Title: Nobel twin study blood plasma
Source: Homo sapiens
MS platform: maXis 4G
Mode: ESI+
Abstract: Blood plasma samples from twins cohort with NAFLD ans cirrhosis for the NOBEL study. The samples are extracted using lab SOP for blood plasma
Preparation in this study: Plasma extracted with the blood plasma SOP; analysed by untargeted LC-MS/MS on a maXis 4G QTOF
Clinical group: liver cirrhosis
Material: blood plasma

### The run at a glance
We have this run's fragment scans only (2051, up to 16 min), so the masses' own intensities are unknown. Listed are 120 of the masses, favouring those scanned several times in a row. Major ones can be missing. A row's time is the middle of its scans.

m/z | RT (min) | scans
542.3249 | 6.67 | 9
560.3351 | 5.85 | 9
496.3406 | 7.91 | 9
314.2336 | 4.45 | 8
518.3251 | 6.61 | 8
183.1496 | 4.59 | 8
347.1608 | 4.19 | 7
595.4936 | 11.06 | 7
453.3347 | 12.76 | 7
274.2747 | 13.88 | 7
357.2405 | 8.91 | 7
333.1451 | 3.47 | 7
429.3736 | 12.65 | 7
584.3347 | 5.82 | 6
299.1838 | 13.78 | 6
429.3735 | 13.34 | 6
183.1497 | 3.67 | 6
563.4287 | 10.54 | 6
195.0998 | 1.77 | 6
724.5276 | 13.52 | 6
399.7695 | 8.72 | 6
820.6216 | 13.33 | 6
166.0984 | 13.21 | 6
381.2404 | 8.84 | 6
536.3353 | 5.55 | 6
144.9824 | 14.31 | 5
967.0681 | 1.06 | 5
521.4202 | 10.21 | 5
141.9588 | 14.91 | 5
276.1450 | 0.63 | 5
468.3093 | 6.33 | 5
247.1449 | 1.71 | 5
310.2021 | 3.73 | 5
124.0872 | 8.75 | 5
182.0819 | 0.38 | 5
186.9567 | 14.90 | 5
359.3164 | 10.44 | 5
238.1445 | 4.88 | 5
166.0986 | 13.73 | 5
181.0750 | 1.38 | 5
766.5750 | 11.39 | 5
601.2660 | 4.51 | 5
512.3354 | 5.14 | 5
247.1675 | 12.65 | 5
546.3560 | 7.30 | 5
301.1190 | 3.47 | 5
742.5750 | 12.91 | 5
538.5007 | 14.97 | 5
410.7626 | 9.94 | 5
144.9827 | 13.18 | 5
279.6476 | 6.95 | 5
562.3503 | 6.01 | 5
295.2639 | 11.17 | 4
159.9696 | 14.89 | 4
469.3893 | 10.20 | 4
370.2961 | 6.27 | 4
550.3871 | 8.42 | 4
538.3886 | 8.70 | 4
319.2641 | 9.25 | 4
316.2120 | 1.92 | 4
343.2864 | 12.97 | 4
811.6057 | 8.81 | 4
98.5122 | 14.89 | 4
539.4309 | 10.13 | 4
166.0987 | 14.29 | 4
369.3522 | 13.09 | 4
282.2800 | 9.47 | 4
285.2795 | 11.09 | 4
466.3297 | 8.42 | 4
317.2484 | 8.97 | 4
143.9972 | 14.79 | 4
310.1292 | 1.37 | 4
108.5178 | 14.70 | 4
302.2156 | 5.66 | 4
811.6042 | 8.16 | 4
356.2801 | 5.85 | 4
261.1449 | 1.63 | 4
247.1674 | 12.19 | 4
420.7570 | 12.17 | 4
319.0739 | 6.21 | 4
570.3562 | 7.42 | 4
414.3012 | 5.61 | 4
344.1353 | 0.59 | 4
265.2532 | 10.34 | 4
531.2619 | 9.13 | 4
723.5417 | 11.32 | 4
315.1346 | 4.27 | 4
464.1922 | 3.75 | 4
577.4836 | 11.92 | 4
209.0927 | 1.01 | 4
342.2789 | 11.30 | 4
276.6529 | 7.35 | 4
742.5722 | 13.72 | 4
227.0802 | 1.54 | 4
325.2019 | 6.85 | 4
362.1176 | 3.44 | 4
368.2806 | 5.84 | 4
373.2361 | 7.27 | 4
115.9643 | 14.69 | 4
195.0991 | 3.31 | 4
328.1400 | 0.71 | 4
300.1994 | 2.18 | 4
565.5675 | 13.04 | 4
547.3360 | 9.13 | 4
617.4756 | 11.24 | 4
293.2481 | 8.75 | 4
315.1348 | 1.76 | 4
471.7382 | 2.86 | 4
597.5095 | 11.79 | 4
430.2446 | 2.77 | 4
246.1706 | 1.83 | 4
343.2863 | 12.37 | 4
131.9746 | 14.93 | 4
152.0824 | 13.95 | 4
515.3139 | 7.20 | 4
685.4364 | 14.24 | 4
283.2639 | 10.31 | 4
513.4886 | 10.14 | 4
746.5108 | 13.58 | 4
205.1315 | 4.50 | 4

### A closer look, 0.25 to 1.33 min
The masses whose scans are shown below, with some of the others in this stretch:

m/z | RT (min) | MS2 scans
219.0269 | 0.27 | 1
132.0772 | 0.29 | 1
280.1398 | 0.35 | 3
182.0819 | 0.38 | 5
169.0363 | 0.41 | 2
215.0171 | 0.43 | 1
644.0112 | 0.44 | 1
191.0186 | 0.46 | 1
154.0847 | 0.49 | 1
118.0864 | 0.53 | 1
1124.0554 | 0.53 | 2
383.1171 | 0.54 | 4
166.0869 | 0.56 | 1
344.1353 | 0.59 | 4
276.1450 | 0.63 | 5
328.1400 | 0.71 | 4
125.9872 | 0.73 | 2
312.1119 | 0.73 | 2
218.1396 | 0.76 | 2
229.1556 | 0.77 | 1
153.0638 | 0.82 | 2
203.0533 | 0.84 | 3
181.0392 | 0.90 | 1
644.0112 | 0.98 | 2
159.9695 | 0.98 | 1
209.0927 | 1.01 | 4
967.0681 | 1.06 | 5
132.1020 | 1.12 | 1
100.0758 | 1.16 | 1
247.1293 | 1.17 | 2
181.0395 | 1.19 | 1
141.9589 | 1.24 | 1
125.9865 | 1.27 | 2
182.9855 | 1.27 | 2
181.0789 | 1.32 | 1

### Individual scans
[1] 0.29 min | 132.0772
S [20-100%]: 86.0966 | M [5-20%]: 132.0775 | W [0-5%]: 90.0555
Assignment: Best ion formula, uncertain: C4H10N3O2+. This scan alone may not settle the call. Some main peaks are unassigned, so the spectrum may be mixed.

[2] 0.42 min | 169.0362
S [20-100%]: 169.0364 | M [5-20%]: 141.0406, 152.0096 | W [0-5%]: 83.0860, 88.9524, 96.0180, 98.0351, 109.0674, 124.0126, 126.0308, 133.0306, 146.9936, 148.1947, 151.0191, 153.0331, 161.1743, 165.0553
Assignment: Likely Uric acid, O=c1[nH]c(=O)c2[nH]c(O)nc2[nH]1 (C5H4N4O3, [M+H]+). This scan alone may not settle the call.
Annotated peaks: 98.0351 C3H4N3O+; 126.0308 C4H4N3O2+; 141.0406 C4H5N4O2+; 169.0364 precursor
Structure candidates for C5H4N4O3 [M+H]+, most likely first: Uric acid, O=c1[nH]c(=O)c2[nH]c(O)nc2[nH]1 (80%); 2,4-dihydro-1H-pyrazolo[4,3-d]pyrimidine-3,5,7-trione, O=c1[nH]c(=O)c2[nH][nH]c(=O)c2[nH]1 (3%); something else (17%)

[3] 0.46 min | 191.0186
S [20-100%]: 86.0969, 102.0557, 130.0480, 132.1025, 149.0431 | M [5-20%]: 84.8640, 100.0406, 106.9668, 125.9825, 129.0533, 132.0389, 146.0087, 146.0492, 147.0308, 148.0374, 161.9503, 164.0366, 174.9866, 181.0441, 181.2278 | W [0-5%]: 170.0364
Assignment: Appears at about the same time as scan 2, and the two masses fit one molecule, C5H4N4O3, as [M+H]+ there and [M+Na]+ here. Going by this scan only: Formula: undetermined. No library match.

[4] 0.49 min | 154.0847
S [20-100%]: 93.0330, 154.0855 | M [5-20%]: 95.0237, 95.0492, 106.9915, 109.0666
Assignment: Best ion formula, uncertain: C6H13NNaO2+. This scan alone may not settle the call.

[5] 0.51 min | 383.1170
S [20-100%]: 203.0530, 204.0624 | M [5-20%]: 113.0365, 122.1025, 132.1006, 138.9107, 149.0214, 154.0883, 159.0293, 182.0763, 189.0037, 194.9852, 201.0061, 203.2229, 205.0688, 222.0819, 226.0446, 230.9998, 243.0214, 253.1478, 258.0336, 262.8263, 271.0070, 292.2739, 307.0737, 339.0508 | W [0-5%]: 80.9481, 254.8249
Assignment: Best ion formula, uncertain: C12H24NaO12+. This scan alone may not settle the call.
Annotated peaks: 159.0293 C6H7O5+; 189.0037 C6H5O7+; 203.0530 C6H12NaO6+; 205.0688 C6H14NaO6+

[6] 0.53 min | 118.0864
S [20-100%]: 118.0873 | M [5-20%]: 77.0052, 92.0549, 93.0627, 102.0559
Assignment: The ion is C5H12NO2+.

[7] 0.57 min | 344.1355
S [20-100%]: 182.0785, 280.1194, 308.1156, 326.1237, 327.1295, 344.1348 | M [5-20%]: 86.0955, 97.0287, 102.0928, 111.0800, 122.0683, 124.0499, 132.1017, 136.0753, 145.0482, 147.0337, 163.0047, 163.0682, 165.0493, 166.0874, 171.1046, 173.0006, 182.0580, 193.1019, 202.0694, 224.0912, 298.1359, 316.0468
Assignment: Best ion formula, uncertain: C15H22NO8+.
Annotated peaks: 97.0287 C5H5O2+; 111.0800 C7H11O+; 132.1017 C6H14NO2+; 136.0753 C8H10NO+; 166.0874 C9H12NO2+; 171.1046 C12H13N+•; 182.0580 C9H10O4+•; 224.0912 C11H14NO4+; 280.1194 C14H18NO5+; 308.1156 C15H18NO6+; 326.1237 C15H20NO7+; 344.1348 precursor

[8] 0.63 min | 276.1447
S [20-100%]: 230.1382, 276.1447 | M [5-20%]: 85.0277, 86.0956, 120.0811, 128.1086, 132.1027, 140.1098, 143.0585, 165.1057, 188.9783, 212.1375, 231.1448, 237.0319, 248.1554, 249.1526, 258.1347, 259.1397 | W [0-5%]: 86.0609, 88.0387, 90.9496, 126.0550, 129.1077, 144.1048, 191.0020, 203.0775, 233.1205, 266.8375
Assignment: Best ion formula, uncertain: C12H22NO6+.

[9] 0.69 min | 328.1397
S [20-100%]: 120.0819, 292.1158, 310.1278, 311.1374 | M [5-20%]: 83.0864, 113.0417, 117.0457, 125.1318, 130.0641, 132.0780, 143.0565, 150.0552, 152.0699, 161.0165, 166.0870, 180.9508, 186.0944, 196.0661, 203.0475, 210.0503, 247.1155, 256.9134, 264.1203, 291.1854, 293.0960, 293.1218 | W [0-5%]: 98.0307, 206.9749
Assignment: Likely formula C15H21NO7 ([M+H]+, ion C15H22NO7+).
Annotated peaks: 83.0864 C6H11+; 120.0819 C8H10N+; 125.1318 C9H17+; 150.0552 C8H8NO2+; 166.0870 C9H12NO2+; 310.1278 C15H20NO6+; 311.1374 C15H21NO6+•

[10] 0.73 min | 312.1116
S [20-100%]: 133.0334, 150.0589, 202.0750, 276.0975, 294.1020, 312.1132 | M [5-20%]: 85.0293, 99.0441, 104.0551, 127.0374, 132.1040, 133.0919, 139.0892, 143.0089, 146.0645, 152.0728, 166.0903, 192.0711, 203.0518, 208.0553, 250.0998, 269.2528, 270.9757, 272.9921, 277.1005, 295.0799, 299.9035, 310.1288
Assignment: Best ion formula, uncertain: C11H22NO7S+.

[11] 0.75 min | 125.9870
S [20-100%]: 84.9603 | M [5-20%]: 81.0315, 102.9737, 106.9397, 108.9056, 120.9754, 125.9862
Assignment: Likely calcium adduct ion: CaC3H4NO2+.

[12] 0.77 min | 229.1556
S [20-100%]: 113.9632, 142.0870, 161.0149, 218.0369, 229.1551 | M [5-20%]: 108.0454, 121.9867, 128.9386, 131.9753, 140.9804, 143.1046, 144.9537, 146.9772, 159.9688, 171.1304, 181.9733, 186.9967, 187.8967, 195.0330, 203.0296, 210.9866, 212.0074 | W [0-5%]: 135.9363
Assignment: Best ion formula, uncertain: C11H21N2O3+. This scan alone may not settle the call. Some main peaks are unassigned, so the spectrum may be mixed.

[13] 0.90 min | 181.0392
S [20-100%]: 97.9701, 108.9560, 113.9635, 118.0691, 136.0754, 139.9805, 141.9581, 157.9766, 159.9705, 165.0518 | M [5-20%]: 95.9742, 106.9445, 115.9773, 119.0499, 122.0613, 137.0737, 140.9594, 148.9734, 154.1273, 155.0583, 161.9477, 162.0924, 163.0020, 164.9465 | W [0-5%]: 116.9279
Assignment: Likely inorganic or metal-containing ion. This scan alone may not settle the call.

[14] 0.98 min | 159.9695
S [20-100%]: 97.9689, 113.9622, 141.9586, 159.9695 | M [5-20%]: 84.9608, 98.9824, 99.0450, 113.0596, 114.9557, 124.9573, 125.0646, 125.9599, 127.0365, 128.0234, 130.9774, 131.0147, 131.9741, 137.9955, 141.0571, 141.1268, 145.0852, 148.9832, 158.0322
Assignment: Best ion formula, uncertain: C4H2NO4S+. This scan alone may not settle the call.

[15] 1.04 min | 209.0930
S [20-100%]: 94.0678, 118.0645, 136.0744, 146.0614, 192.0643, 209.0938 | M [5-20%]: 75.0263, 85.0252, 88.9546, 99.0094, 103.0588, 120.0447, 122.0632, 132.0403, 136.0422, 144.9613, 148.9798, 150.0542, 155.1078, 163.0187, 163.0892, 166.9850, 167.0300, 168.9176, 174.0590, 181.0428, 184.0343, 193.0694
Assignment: The ion is C10H13N2O3+. This scan alone may not settle the call.

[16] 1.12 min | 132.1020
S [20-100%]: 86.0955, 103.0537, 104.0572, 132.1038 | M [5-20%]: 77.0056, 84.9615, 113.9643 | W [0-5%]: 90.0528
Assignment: The ion is C6H14NO2+. This scan alone may not settle the call.

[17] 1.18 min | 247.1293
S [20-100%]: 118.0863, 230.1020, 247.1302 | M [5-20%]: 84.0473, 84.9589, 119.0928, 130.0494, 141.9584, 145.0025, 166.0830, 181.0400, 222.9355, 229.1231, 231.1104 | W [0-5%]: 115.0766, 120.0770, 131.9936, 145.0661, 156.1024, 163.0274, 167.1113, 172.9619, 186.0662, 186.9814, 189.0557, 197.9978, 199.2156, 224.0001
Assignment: Likely formula C10H18N2O5 ([M+H]+, ion C10H19N2O5+). Class: Carboxylic acids and derivatives.
Annotated peaks: 115.0766 C6H11O2+; 118.0863 C5H12NO2+; 130.0494 C5H8NO3+; 131.9936 C3H2NO5+; 156.1024 C8H14NO2+; 230.1020 C10H16NO5+; 247.1302 precursor

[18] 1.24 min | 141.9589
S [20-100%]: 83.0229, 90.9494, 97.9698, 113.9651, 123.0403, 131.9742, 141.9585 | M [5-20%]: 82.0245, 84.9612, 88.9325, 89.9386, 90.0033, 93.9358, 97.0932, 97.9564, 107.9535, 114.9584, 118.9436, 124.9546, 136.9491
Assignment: Likely inorganic or metal-containing ion.

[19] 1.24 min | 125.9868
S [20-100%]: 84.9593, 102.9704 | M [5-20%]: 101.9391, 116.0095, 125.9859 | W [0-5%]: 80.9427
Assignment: Likely calcium adduct ion: CaC3H4NO2+. This scan alone may not settle the call.

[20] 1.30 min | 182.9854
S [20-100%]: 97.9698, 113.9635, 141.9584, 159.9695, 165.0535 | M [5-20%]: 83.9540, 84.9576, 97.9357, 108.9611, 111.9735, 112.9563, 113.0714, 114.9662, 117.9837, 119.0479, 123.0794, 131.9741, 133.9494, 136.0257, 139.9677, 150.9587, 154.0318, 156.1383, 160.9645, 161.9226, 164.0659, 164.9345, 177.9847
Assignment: Likely inorganic or metal-containing ion.

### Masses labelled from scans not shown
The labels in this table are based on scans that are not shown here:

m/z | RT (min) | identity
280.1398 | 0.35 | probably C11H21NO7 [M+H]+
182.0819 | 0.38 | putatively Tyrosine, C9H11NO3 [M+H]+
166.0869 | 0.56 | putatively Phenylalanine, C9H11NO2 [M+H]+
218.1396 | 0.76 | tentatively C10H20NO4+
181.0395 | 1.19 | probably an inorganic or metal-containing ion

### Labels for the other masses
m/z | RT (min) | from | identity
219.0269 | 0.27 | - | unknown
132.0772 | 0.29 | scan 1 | tentatively C4H10N3O2+ (the spectrum may be mixed)
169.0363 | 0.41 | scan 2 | likely Uric acid, C5H4N4O3 [M+H]+
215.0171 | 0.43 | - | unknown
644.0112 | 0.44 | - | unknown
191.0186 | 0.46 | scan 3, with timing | probably [M+Na]+ of the molecule that gives 169.0363 (likely Uric acid)
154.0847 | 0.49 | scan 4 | tentatively C6H13NNaO2+
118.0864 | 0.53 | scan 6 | probably C5H12NO2+
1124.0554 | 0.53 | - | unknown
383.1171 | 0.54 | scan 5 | tentatively C12H24NaO12+
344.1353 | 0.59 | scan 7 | tentatively C15H22NO8+
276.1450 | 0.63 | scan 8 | tentatively C12H22NO6+
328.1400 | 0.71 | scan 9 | probably C15H21NO7 [M+H]+
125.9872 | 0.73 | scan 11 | probably a calcium adduct ion
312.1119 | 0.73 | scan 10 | tentatively C11H22NO7S+
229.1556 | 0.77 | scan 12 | tentatively C11H21N2O3+ (the spectrum may be mixed)
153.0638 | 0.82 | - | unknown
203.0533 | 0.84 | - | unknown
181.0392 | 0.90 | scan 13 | probably an inorganic or metal-containing ion
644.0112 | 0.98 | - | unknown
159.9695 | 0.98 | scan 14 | tentatively C4H2NO4S+
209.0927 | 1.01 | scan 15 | probably C10H13N2O3+
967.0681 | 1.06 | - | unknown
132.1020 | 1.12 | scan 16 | probably C6H14NO2+
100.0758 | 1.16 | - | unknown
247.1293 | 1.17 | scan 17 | probably C10H18N2O5 [M+H]+
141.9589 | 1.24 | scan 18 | probably an inorganic or metal-containing ion
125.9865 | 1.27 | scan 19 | probably a calcium adduct ion
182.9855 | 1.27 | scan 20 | probably an inorganic or metal-containing ion
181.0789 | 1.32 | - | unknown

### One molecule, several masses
- At 0.41 min, 2 masses probably come from one molecule, likely Uric acid (C5H4N4O3): 169.0363 [M+H]+ and 191.0186 [M+Na]+.